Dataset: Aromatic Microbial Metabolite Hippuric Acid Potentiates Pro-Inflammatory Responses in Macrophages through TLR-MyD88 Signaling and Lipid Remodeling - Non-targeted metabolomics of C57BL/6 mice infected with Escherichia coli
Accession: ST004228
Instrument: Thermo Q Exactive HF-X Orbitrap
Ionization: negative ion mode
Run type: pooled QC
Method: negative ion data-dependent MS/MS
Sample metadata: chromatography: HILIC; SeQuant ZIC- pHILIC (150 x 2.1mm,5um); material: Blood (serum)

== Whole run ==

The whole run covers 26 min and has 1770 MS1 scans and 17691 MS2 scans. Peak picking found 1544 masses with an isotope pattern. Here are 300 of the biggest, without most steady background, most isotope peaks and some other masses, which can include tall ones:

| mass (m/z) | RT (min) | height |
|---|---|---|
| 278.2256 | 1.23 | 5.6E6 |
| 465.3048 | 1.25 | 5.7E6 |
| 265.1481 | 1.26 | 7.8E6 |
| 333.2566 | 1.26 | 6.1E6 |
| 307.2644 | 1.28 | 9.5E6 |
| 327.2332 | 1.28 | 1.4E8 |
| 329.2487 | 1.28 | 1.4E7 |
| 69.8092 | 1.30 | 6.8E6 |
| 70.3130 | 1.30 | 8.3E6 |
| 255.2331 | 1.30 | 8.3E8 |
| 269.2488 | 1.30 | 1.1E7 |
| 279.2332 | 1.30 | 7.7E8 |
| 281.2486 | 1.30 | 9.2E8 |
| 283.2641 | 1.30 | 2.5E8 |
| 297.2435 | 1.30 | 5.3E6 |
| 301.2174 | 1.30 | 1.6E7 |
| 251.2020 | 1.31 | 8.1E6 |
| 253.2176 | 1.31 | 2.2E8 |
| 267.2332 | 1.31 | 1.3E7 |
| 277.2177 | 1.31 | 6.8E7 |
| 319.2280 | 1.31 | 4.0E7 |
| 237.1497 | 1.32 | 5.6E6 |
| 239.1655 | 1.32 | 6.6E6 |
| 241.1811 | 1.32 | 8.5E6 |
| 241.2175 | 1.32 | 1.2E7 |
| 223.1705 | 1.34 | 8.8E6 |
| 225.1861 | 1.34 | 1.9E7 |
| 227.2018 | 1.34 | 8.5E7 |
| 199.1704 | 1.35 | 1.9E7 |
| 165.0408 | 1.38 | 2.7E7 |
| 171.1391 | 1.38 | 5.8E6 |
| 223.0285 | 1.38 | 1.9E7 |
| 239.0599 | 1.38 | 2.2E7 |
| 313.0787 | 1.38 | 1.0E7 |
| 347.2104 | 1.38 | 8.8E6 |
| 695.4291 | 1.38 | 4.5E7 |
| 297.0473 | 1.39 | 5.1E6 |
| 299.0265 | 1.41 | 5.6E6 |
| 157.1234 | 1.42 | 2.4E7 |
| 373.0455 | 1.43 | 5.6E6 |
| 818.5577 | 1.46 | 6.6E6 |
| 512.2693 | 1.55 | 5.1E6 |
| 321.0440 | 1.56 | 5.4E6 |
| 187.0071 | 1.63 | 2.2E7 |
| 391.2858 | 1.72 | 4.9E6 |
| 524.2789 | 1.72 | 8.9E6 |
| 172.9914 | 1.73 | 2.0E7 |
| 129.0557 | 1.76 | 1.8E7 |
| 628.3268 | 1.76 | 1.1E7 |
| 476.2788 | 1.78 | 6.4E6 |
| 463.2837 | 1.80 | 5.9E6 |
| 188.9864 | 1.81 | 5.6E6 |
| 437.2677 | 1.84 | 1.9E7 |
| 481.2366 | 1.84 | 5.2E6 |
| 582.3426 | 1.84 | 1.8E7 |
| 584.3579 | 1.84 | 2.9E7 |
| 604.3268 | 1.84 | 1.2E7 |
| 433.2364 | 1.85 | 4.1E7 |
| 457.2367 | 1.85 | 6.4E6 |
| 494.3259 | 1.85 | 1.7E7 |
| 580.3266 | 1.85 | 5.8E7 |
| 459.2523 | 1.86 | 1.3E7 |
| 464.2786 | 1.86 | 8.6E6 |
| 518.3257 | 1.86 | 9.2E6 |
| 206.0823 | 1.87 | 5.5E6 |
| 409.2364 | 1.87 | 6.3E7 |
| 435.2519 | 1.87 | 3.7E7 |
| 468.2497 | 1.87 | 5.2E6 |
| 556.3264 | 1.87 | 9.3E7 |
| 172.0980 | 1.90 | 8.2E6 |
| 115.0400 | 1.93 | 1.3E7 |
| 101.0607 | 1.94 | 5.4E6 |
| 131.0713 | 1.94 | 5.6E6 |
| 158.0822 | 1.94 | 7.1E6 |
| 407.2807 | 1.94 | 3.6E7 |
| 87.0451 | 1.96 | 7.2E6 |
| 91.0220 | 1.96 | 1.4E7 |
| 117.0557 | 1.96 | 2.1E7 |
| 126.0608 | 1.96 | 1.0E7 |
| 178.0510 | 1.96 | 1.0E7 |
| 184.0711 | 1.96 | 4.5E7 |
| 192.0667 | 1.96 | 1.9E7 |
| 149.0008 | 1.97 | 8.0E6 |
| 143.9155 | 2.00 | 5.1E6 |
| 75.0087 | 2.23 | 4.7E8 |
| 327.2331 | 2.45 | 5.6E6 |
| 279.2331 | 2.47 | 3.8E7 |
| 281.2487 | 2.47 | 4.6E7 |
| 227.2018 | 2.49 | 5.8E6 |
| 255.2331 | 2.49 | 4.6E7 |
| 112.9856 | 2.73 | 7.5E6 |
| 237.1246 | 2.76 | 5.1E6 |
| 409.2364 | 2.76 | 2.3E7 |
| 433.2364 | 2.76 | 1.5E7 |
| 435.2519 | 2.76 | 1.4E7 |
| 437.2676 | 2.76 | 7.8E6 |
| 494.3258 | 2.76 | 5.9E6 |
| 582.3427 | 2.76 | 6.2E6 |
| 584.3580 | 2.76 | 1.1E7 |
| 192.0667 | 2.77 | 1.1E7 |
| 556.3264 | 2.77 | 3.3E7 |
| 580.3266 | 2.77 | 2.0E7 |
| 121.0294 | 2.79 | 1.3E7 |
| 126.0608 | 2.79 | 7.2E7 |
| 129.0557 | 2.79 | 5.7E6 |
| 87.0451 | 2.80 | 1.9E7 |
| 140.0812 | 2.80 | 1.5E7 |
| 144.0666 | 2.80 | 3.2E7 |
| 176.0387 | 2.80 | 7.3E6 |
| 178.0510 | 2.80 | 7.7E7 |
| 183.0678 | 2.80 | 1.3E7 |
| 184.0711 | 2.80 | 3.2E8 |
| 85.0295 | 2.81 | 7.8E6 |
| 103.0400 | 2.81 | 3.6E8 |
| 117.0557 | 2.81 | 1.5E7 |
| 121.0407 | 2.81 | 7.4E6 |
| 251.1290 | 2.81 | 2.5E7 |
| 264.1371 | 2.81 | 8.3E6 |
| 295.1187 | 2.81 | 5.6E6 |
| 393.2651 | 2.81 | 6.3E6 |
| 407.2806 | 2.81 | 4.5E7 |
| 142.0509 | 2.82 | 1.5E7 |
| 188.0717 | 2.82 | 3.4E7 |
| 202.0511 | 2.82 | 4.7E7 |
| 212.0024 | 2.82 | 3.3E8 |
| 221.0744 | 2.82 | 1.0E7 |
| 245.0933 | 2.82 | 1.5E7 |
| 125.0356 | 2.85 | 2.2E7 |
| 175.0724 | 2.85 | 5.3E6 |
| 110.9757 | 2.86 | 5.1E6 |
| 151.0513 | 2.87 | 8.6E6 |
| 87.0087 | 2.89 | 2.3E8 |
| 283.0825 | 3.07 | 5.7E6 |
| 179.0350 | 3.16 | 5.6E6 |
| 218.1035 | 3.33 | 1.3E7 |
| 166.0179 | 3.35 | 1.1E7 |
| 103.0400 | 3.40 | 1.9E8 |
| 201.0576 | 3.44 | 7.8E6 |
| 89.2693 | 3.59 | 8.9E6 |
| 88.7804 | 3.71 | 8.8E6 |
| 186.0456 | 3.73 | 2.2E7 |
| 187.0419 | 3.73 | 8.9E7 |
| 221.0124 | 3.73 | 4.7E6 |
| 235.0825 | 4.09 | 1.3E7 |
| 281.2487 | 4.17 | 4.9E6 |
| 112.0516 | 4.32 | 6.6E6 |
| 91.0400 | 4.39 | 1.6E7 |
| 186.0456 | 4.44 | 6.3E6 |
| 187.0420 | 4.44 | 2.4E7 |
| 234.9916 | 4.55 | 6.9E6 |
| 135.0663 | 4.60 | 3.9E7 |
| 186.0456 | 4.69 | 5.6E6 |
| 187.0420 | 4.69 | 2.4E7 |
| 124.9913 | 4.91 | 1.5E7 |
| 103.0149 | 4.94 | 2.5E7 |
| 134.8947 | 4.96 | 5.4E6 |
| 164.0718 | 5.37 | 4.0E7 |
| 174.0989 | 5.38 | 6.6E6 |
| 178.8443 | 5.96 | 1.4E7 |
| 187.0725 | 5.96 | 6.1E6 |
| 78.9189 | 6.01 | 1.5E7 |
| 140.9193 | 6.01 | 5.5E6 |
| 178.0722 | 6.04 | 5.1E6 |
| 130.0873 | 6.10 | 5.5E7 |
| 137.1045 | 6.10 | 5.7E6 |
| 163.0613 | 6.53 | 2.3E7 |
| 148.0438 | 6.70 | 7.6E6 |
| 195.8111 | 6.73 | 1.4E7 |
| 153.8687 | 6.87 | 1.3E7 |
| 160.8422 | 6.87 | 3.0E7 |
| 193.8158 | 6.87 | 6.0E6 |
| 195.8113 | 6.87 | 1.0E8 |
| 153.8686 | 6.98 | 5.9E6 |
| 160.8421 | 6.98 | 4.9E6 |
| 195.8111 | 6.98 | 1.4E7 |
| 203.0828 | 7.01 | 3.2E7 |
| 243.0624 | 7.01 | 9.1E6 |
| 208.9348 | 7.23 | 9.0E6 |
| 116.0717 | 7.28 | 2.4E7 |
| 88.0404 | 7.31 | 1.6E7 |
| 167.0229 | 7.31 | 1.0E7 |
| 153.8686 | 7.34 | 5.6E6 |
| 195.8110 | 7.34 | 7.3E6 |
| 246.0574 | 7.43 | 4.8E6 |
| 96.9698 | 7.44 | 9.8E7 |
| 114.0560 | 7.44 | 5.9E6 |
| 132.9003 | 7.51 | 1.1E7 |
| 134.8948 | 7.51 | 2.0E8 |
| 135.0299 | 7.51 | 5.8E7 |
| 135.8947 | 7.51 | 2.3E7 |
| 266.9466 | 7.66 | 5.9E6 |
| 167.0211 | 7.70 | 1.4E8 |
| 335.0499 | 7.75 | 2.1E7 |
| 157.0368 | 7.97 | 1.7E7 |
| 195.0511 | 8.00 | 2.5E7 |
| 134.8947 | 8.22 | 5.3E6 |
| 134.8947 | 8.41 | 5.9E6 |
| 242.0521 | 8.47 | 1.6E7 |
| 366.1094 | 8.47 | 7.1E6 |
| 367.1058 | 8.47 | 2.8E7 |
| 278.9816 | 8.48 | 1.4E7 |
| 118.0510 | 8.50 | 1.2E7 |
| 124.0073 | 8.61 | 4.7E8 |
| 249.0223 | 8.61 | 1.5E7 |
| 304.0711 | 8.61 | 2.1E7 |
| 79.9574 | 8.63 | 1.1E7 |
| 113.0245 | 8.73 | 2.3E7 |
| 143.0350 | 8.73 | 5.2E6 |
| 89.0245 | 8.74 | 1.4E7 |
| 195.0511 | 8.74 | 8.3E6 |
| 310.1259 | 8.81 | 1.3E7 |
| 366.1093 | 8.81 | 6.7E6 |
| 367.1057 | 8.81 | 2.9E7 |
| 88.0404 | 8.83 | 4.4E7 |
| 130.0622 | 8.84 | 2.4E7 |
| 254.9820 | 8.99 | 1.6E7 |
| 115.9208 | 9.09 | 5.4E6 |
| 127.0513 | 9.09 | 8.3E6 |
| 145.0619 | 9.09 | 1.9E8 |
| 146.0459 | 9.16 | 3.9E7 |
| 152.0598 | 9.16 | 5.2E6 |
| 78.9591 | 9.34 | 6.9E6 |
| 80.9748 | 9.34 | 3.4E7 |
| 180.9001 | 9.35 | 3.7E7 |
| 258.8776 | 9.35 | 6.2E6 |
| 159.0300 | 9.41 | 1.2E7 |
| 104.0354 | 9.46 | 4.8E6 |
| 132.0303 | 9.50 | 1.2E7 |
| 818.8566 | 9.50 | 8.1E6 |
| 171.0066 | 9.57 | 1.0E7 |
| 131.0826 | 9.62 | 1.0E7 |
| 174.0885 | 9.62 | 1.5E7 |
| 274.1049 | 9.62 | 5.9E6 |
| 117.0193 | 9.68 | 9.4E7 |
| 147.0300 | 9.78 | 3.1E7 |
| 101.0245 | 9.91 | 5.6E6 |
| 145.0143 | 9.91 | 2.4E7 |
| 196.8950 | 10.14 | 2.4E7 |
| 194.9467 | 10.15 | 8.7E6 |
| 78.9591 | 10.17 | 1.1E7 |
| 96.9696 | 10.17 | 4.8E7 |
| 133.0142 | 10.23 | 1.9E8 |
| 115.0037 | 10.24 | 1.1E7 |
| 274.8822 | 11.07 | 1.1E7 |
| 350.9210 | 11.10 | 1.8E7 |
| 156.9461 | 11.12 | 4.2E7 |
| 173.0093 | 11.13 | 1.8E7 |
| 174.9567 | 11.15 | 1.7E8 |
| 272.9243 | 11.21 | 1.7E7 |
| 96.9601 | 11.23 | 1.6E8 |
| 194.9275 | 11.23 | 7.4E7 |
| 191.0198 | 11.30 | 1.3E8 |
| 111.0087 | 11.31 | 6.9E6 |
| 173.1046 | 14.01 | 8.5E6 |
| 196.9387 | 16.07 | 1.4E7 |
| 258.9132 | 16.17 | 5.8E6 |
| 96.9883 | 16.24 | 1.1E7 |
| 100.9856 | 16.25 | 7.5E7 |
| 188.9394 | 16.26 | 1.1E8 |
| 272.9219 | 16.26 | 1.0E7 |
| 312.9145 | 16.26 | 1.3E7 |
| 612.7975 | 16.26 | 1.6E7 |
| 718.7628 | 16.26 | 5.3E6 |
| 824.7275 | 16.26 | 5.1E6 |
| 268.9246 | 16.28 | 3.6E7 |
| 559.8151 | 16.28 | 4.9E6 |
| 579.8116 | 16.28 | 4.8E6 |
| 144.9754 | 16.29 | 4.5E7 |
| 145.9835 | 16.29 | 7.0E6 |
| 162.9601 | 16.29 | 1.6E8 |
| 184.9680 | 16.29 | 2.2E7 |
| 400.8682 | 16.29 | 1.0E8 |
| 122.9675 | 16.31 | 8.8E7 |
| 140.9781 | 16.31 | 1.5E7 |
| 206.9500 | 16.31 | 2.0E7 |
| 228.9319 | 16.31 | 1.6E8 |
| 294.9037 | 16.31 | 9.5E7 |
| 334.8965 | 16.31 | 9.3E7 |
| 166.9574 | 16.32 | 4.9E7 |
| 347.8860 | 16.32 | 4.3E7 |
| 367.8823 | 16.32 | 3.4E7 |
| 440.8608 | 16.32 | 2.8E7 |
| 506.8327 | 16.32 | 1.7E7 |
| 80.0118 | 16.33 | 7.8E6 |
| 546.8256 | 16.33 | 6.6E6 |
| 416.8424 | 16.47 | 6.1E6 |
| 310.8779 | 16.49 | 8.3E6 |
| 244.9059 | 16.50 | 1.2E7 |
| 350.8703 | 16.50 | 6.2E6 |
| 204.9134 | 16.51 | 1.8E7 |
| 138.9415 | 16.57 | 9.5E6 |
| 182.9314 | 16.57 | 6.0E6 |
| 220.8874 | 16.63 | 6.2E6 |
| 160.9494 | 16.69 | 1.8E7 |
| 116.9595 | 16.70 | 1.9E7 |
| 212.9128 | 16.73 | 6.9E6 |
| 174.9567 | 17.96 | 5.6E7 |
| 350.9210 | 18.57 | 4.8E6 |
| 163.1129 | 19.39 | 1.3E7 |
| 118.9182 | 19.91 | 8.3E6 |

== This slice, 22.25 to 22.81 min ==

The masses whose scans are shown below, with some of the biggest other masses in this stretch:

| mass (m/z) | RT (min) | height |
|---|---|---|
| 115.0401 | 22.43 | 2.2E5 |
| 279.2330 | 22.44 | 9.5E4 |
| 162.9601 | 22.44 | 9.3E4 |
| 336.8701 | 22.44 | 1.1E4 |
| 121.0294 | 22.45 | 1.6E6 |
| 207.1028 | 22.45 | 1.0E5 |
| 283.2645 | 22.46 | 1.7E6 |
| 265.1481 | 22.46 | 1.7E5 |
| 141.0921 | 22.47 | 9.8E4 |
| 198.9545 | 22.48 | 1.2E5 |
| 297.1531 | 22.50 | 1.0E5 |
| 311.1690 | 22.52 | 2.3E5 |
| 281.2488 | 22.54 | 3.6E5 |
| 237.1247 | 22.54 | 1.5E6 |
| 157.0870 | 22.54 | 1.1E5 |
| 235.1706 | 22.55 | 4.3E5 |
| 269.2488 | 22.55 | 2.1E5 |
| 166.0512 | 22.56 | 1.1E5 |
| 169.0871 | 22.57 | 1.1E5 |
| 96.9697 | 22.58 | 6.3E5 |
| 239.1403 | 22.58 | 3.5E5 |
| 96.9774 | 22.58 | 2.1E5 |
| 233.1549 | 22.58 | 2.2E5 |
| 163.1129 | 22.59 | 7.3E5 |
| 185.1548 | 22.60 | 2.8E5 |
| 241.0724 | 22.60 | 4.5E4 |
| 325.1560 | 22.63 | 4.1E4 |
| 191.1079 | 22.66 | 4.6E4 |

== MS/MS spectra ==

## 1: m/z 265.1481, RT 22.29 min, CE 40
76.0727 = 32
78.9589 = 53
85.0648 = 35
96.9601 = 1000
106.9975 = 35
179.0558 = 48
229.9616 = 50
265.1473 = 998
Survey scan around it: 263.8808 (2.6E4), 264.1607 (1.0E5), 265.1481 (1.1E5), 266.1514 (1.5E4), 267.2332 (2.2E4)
C12H25O4S-; most likely C12H26O4S as [M-H]-. No structure assigned. Estimated probability 0.95. Likely class: Organic sulfuric acids and derivatives.
Assigned peaks: 265.1473 C12H25O4S- precursor | 96.9601 HO4S- (loss of C12H24)

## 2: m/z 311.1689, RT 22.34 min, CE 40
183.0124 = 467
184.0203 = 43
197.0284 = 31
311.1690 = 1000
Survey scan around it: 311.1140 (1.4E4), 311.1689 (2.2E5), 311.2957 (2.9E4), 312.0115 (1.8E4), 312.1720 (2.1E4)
C17H27O3S-; most likely C17H28O3S as [M-H]-. No structure assigned. Estimated probability 0.99.
Candidates for C17H28O3S [M-H]-, with the chance of each: 4-undecan-3-ylbenzenesulfonic acid, CCCCCCCCC(CC)c1ccc(S(=O)(=O)O)cc1: 0.13 | 4-undecan-6-ylbenzenesulfonic acid, CCCCCC(CCCCC)c1ccc(S(=O)(=O)O)cc1: 0.11 | C11-LAS, CCCCCCC(CCCC)c1ccc(S(=O)(=O)O)cc1: 0.07 | 4-undecan-2-ylbenzenesulfonic acid, CCCCCCCCCC(C)c1ccc(S(=O)(=O)O)cc1: 0.07 | other: 0.62
Assigned peaks: 311.1690 C17H27O3S- precursor | 197.0284 C9H9O3S- (loss of C8H18) | 183.0124 C8H7O3S- (loss of C9H20)

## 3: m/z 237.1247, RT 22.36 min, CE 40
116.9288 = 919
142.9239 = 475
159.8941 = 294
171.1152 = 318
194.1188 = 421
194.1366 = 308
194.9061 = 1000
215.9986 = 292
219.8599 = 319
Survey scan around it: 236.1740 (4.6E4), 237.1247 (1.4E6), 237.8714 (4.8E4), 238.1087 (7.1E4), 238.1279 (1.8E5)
Ion formula C12H17N2O3-; adduct and structure open. This scan alone may not settle the call. Much of the strong signal is not assigned to this ion.

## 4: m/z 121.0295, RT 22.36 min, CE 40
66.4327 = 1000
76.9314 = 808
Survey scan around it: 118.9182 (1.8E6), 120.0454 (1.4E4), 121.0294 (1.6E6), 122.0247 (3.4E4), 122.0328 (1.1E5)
Ion formula C7H5O2-; adduct and structure open. Possibly formed in the source. Much of the strong signal is not assigned to this ion.

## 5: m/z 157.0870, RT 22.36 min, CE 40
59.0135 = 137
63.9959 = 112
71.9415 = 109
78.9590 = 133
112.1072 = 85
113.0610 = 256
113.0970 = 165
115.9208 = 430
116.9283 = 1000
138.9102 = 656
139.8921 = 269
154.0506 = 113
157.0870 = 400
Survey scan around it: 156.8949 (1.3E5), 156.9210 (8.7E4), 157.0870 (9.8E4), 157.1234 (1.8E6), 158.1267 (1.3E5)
Ion formula C8H13O3-; adduct and structure open. The spectrum may be mixed.

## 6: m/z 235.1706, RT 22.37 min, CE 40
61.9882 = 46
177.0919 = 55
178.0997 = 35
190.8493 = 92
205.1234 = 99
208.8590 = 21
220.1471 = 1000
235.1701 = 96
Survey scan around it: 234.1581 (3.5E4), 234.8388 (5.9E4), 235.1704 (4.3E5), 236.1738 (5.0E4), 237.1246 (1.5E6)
C15H23O2-; most likely C15H24O2 as [M-H]-. No structure assigned. Estimated probability 1.00. Likely class: Phenols.
Candidates for C15H24O2 [M-H]-, with the chance of each: 2,6-di-tert-butyl-4-methoxyphenol, COc1cc(C(C)(C)C)c(O)c(C(C)(C)C)c1: 0.31 | 2,5-Di-tert-butyl-4-methoxyphenol, COc1cc(C(C)(C)C)c(O)cc1C(C)(C)C: 0.16 | other: 0.53
Assigned peaks: 235.1701 C15H23O2- precursor | 220.1471 C14H20O2-• | 205.1234 C13H17O2- (loss of C2H6) | 177.0919 C11H13O2- (loss of C4H10)

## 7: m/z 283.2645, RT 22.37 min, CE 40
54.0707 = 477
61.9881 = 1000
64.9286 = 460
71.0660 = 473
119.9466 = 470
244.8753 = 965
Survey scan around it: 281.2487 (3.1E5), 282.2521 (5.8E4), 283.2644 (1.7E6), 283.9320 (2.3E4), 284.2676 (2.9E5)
Best ion formula, uncertain: C18H35O2-. Much of the strong signal is not assigned to this ion.

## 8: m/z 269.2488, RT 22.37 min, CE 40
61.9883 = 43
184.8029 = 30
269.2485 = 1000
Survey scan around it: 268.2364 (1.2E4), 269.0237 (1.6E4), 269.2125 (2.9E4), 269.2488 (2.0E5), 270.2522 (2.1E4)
Best ion formula, uncertain: C17H33O2-. This scan alone may not settle the call.

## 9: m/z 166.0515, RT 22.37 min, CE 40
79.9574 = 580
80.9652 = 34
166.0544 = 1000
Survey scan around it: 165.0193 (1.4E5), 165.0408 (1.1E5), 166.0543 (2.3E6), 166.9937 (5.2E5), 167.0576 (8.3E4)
C5H12NO3S-; most likely C5H13NO3S as [M-H]-. No structure assigned. Estimated probability 0.82. Likely class: Organic sulfonic acids and derivatives.
Candidates for C5H13NO3S [M-H]-, with the chance of each: 5-aminopentane-1-sulfonic acid, NCCCCCS(=O)(=O)O: 0.05 | 2-(propylamino)ethanesulfonic acid, CCCNCCS(=O)(=O)O: 0.05 | 2-methyl-1-(methylamino)propane-1-sulfonic acid, CNC(C(C)C)S(=O)(=O)O: 0.04 | 3-amino-2-methylbutane-2-sulfonic acid, CC(N)C(C)(C)S(=O)(=O)O: 0.04 | other: 0.82
Assigned peaks: 166.0544 C5H12NO3S- precursor | 80.9652 HO3S- (loss of C5H11N)

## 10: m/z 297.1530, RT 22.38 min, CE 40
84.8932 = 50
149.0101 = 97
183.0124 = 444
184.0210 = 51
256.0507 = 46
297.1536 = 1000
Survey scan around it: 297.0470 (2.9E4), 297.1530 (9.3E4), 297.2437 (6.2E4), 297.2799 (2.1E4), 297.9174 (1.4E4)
Ion formula C16H25O3S-; adduct and structure open. Estimated probability 0.95. Likely class: Benzene and substituted derivatives. This scan alone may not settle the call. The spectrum may be mixed.
Assigned peaks: 297.1536 C16H25O3S- precursor | 184.0210 C8H8O3S-• | 183.0124 C8H7O3S- (loss of C8H18)

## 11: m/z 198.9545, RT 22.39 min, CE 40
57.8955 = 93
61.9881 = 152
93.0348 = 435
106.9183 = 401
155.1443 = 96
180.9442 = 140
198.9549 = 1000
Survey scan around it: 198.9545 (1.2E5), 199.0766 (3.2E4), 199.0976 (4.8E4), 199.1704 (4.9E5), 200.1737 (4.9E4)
Mass differences fit H2O to 180.9442. The spectrum may be mixed.

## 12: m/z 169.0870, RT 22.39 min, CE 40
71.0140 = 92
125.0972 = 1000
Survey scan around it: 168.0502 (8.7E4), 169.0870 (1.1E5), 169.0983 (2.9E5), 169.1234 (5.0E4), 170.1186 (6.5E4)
C9H13O3-; most likely C9H14O3 as [M-H]-. No structure assigned. Estimated probability 0.97.
Candidates for C9H14O3 [M-H]-, with the chance of each: CC(=O)C1CC(C(=O)O)C1(C)C: 0.10 | 2,2-dimethyl-4-oxocyclohexane-1-carboxylic acid, CC1(C)CC(=O)CCC1C(=O)O: 0.08 | 3,3-dimethyl-4-oxocyclohexane-1-carboxylic acid, CC1(C)CC(C(=O)O)CCC1=O: 0.05 | 2,2-dimethyl-5-oxocyclohexane-1-carboxylic acid, CC1(C)CCC(=O)CC1C(=O)O: 0.04 | 1-methyl-2-oxabicyclo[2.2.2]octane-3-carboxylic acid, CC12CCC(CC1)C(C(=O)O)O2: 0.03 | other: 0.70
Assigned peaks: 125.0972 C8H13O- (loss of CO2) | 71.0140 C3H3O2- (loss of C6H10O)

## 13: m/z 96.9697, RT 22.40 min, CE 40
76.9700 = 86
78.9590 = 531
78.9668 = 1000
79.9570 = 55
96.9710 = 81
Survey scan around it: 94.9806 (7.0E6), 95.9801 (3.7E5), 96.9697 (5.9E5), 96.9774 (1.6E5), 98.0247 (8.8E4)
Reads as inorganic or metal-containing ion. Estimated probability 0.80.

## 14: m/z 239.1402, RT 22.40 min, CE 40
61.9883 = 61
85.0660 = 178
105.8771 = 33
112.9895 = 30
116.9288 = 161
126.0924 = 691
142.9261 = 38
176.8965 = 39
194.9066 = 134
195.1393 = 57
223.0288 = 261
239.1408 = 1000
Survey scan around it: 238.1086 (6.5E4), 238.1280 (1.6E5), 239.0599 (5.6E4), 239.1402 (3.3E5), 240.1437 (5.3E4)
Best ion formula, uncertain: C12H19N2O3-. Estimated probability 0.62.
Assigned peaks: 239.1408 C12H19N2O3- precursor | 126.0924 C7H12NO- (loss of C5H7NO2) | 85.0660 C5H9O- (loss of C7H10N2O2)

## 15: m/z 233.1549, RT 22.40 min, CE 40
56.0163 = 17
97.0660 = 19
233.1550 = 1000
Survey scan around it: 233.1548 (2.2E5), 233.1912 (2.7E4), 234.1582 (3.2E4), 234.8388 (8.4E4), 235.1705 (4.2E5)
Best ion formula, uncertain: C15H21O2-. This scan alone may not settle the call. Estimated probability 0.89.
Assigned peaks: 233.1550 C15H21O2- precursor | 97.0660 C6H9O- (loss of C9H12O)

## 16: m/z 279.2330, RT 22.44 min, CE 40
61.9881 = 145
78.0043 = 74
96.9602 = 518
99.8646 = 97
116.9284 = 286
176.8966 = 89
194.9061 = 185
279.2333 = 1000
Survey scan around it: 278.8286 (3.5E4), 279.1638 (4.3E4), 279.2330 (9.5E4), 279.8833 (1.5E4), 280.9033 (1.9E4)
Best ion formula, uncertain: C18H31O2-.

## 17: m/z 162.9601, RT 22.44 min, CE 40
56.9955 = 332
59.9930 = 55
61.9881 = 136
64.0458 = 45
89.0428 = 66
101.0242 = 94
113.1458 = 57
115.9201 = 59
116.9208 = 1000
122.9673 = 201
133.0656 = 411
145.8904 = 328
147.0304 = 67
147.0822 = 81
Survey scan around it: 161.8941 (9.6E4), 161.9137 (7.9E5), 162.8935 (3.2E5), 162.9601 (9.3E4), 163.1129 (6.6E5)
No annotation. The spectrum may be mixed.

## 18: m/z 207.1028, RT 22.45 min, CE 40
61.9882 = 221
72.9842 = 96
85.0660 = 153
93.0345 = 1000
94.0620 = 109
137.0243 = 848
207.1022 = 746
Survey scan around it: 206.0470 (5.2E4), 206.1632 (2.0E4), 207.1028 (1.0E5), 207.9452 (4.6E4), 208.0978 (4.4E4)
Ion formula C12H15O3-; adduct and structure open. Estimated probability 1.00. Likely class: Benzene and substituted derivatives.
Assigned peaks: 207.1022 C12H15O3- precursor | 137.0243 C7H5O3- (loss of C5H10) | 93.0345 C6H5O- (loss of C6H10O2) | 85.0660 C5H9O- (loss of C7H6O2)

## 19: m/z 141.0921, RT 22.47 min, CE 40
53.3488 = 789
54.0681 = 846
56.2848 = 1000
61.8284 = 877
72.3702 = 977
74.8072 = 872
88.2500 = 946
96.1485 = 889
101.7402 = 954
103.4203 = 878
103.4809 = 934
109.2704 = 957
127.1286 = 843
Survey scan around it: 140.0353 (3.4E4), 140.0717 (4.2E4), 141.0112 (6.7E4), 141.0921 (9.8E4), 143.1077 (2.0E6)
Ion formula C8H13O2-; adduct and structure open. Possibly formed in the source. Much of the strong signal is not assigned to this ion. The spectrum may be mixed.

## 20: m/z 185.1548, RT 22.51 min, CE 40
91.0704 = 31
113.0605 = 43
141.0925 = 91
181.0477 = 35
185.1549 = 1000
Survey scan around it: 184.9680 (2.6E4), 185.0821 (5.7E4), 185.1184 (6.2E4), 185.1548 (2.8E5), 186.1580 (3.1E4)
C11H21O2-; most likely C11H22O2 as [M-H]-. No structure assigned. Estimated probability 0.78.
Assigned peaks: 185.1549 C11H21O2- precursor | 141.0925 C8H13O2- (loss of C3H8) | 113.0605 C6H9O2- (loss of C5H12)

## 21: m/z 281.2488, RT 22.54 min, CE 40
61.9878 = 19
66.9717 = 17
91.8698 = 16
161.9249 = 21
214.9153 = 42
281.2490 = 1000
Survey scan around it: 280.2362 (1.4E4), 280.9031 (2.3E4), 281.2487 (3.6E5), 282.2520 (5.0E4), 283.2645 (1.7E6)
Best ion formula, uncertain: C18H33O2-.

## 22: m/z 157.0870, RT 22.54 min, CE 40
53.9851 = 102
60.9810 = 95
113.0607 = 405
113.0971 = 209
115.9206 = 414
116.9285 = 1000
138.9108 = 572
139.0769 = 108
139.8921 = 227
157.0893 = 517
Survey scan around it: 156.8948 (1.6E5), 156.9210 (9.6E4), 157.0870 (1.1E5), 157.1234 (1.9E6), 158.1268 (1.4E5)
Ion formula C8H13O3-; adduct and structure open. The spectrum may be mixed.

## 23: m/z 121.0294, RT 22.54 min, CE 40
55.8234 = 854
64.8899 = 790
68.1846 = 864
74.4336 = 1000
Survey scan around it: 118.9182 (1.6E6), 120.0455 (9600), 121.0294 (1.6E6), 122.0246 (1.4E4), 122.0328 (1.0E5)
Best ion formula, uncertain: C7H5O2-. Possibly formed in the source. Much of the strong signal is not assigned to this ion.

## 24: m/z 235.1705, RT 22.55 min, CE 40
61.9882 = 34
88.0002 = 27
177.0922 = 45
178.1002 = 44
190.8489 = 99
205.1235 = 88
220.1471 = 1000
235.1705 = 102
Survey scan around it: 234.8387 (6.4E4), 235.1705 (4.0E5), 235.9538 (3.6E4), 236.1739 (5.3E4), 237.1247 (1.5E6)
C15H23O2-; most likely C15H24O2 as [M-H]-. No structure assigned. Estimated probability 1.00. Likely class: Phenols.
Candidates for C15H24O2 [M-H]-, with the chance of each: 2,6-di-tert-butyl-4-methoxyphenol, COc1cc(C(C)(C)C)c(O)c(C(C)(C)C)c1: 0.31 | 2,5-Di-tert-butyl-4-methoxyphenol, COc1cc(C(C)(C)C)c(O)cc1C(C)(C)C: 0.16 | other: 0.53
Assigned peaks: 235.1705 C15H23O2- precursor | 220.1471 C14H20O2-• | 205.1235 C13H17O2- (loss of C2H6) | 177.0922 C11H13O2- (loss of C4H10)

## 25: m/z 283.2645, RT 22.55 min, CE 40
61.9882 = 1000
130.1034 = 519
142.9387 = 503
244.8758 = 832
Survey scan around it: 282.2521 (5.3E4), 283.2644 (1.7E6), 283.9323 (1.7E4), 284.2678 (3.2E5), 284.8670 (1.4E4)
Ion formula C18H35O2-; adduct and structure open. Much of the strong signal is not assigned to this ion.

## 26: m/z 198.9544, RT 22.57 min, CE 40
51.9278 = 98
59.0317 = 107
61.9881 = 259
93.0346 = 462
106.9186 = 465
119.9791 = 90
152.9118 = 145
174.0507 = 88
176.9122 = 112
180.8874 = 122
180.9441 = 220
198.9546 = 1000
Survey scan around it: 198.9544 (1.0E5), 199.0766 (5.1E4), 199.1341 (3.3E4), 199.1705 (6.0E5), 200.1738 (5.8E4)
Mass differences fit H2O to 180.9441, C2H6O to 152.9118. The spectrum may be mixed.

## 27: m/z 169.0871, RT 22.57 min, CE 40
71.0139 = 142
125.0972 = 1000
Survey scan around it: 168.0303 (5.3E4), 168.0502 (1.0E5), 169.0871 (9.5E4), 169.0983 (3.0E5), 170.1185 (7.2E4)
C9H13O3-; most likely C9H14O3 as [M-H]-. No structure assigned. Estimated probability 0.97.
Candidates for C9H14O3 [M-H]-, with the chance of each: CC(=O)C1CC(C(=O)O)C1(C)C: 0.10 | 2,2-dimethyl-4-oxocyclohexane-1-carboxylic acid, CC1(C)CC(=O)CCC1C(=O)O: 0.08 | 3,3-dimethyl-4-oxocyclohexane-1-carboxylic acid, CC1(C)CC(C(=O)O)CCC1=O: 0.05 | 2,2-dimethyl-5-oxocyclohexane-1-carboxylic acid, CC1(C)CCC(=O)CC1C(=O)O: 0.04 | 1-methyl-2-oxabicyclo[2.2.2]octane-3-carboxylic acid, CC12CCC(CC1)C(C(=O)O)O2: 0.03 | other: 0.70
Assigned peaks: 125.0972 C8H13O- (loss of CO2) | 71.0139 C3H3O2- (loss of C6H10O)

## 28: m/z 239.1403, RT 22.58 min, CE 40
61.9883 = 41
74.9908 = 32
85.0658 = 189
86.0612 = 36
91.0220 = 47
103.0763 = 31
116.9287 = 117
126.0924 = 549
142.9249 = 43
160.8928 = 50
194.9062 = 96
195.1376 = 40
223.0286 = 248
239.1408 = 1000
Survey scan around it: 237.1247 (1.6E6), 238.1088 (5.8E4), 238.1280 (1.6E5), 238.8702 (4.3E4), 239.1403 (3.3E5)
Best ion formula, uncertain: C12H19N2O3-. Estimated probability 0.62.
Assigned peaks: 239.1408 C12H19N2O3- precursor | 126.0924 C7H12NO- (loss of C5H7NO2) | 103.0763 C5H11O2- (loss of C7H8N2O) | 86.0612 C4H8NO- (loss of C8H11NO2) | 85.0658 C5H9O- (loss of C7H10N2O2)

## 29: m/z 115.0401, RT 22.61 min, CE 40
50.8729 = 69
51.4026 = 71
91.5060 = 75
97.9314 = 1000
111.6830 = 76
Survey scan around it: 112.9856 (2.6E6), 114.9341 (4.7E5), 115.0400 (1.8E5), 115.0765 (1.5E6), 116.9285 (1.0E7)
Ion formula C5H7O3-; adduct and structure open. This scan alone may not settle the call. The spectrum may be mixed.

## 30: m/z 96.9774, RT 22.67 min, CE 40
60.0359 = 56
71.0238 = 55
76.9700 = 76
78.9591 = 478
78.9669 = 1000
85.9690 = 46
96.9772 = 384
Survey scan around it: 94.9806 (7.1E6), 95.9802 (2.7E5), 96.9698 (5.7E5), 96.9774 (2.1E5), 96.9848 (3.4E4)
Reads as inorganic or metal-containing ion. Estimated probability 0.80. The spectrum may be mixed.

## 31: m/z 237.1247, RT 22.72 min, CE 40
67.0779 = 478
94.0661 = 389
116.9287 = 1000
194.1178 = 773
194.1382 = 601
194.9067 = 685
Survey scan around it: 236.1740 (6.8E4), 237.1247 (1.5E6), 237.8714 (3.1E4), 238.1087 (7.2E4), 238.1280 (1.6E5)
Ion formula C12H17N2O3-; adduct and structure open. This scan alone may not settle the call. Much of the strong signal is not assigned to this ion.

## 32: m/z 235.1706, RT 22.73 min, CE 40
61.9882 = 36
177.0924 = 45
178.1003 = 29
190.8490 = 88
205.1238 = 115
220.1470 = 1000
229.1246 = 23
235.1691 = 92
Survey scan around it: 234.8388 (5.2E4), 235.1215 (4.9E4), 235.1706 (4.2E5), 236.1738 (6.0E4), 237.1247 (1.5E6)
C15H23O2-; most likely C15H24O2 as [M-H]-. No structure assigned. Estimated probability 1.00. Likely class: Phenols.
Candidates for C15H24O2 [M-H]-, with the chance of each: 2,6-di-tert-butyl-4-methoxyphenol, COc1cc(C(C)(C)C)c(O)c(C(C)(C)C)c1: 0.31 | 2,5-Di-tert-butyl-4-methoxyphenol, COc1cc(C(C)(C)C)c(O)cc1C(C)(C)C: 0.16 | other: 0.53
Assigned peaks: 235.1691 C15H23O2- precursor | 220.1470 C14H20O2-• | 205.1238 C13H17O2- (loss of C2H6) | 177.0924 C11H13O2- (loss of C4H10)

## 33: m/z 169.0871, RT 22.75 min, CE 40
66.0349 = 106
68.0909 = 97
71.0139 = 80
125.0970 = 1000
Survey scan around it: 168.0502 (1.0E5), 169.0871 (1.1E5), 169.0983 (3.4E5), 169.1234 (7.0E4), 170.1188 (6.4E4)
C9H13O3-; most likely C9H14O3 as [M-H]-. No structure assigned. Estimated probability 0.97.
Candidates for C9H14O3 [M-H]-, with the chance of each: CC(=O)C1CC(C(=O)O)C1(C)C: 0.09 | 2,2-dimethyl-4-oxocyclohexane-1-carboxylic acid, CC1(C)CC(=O)CCC1C(=O)O: 0.08 | 3,3-dimethyl-4-oxocyclohexane-1-carboxylic acid, CC1(C)CC(C(=O)O)CCC1=O: 0.05 | 2,2-dimethyl-5-oxocyclohexane-1-carboxylic acid, CC1(C)CCC(=O)CC1C(=O)O: 0.04 | 1-methyl-2-oxabicyclo[2.2.2]octane-3-carboxylic acid, CC12CCC(CC1)C(C(=O)O)O2: 0.03 | other: 0.71
Assigned peaks: 125.0970 C8H13O- (loss of CO2) | 71.0139 C3H3O2- (loss of C6H10O)

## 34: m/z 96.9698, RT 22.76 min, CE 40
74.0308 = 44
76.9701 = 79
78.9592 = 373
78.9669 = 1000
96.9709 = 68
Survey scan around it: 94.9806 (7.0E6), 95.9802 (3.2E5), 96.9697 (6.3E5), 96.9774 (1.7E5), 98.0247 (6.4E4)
Reads as inorganic or metal-containing ion. Estimated probability 0.80.

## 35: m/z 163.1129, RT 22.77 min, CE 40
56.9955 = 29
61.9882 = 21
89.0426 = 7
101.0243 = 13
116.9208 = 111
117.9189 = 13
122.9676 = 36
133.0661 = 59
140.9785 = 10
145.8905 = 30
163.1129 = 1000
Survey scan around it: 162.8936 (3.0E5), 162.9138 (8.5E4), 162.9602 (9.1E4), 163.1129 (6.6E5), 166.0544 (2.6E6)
Ion formula C11H15O-; adduct and structure open.

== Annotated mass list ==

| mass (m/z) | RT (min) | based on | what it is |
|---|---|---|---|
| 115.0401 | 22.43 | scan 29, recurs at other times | probably C5H7O3- (the spectrum may be mixed) (perhaps background, or a peak's tail) |
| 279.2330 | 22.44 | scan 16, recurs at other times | tentatively C18H31O2- (perhaps background, or a peak's tail) |
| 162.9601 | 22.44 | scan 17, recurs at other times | no label (perhaps background, or a peak's tail) |
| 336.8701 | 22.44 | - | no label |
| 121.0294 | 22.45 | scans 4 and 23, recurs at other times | probably C7H5O2- (the spectrum may be mixed) (perhaps background, or a peak's tail) |
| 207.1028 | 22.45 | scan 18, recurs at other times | C12H15O3- (perhaps background, or a peak's tail) |
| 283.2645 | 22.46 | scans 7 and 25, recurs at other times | tentatively C18H35O2- (the spectrum may be mixed) (perhaps background, or a peak's tail) |
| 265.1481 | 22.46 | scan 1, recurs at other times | probably C12H26O4S [M-H]- (perhaps background, or a peak's tail) |
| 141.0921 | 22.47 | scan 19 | probably C8H13O2- (the spectrum may be mixed) |
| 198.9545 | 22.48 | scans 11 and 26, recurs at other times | no label (perhaps background, or a peak's tail) |
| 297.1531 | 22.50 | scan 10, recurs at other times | probably C16H25O3S- (the spectrum may be mixed) (perhaps background, or a peak's tail) |
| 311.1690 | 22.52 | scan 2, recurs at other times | probably C17H28O3S [M-H]- (perhaps background, or a peak's tail) |
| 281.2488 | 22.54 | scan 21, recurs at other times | tentatively C18H33O2- (perhaps background, or a peak's tail) |
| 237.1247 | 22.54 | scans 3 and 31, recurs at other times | probably C12H17N2O3- (the spectrum may be mixed) (perhaps background, or a peak's tail) |
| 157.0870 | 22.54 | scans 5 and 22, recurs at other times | probably C8H13O3- (the spectrum may be mixed) (perhaps background, or a peak's tail) |
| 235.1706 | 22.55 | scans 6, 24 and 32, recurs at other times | probably C15H24O2 [M-H]- (perhaps background, or a peak's tail) |
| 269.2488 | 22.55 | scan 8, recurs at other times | tentatively C17H33O2- (perhaps background, or a peak's tail) |
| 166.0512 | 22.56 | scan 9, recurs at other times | probably C5H13NO3S [M-H]- (perhaps background, or a peak's tail) |
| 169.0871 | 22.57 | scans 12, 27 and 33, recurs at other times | probably C9H14O3 [M-H]- (perhaps background, or a peak's tail) |
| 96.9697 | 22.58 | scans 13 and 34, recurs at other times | probably an inorganic or metal-containing ion (perhaps background, or a peak's tail) |
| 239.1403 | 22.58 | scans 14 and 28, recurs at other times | tentatively C12H19N2O3- (perhaps background, or a peak's tail) |
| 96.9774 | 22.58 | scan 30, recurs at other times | probably an inorganic or metal-containing ion (perhaps background, or a peak's tail) |
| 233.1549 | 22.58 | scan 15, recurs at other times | tentatively C15H21O2- (perhaps background, or a peak's tail) |
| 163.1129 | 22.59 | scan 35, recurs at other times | probably C11H15O- (perhaps background, or a peak's tail) |
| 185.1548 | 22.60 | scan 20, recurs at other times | probably C11H22O2 [M-H]- (perhaps background, or a peak's tail) |
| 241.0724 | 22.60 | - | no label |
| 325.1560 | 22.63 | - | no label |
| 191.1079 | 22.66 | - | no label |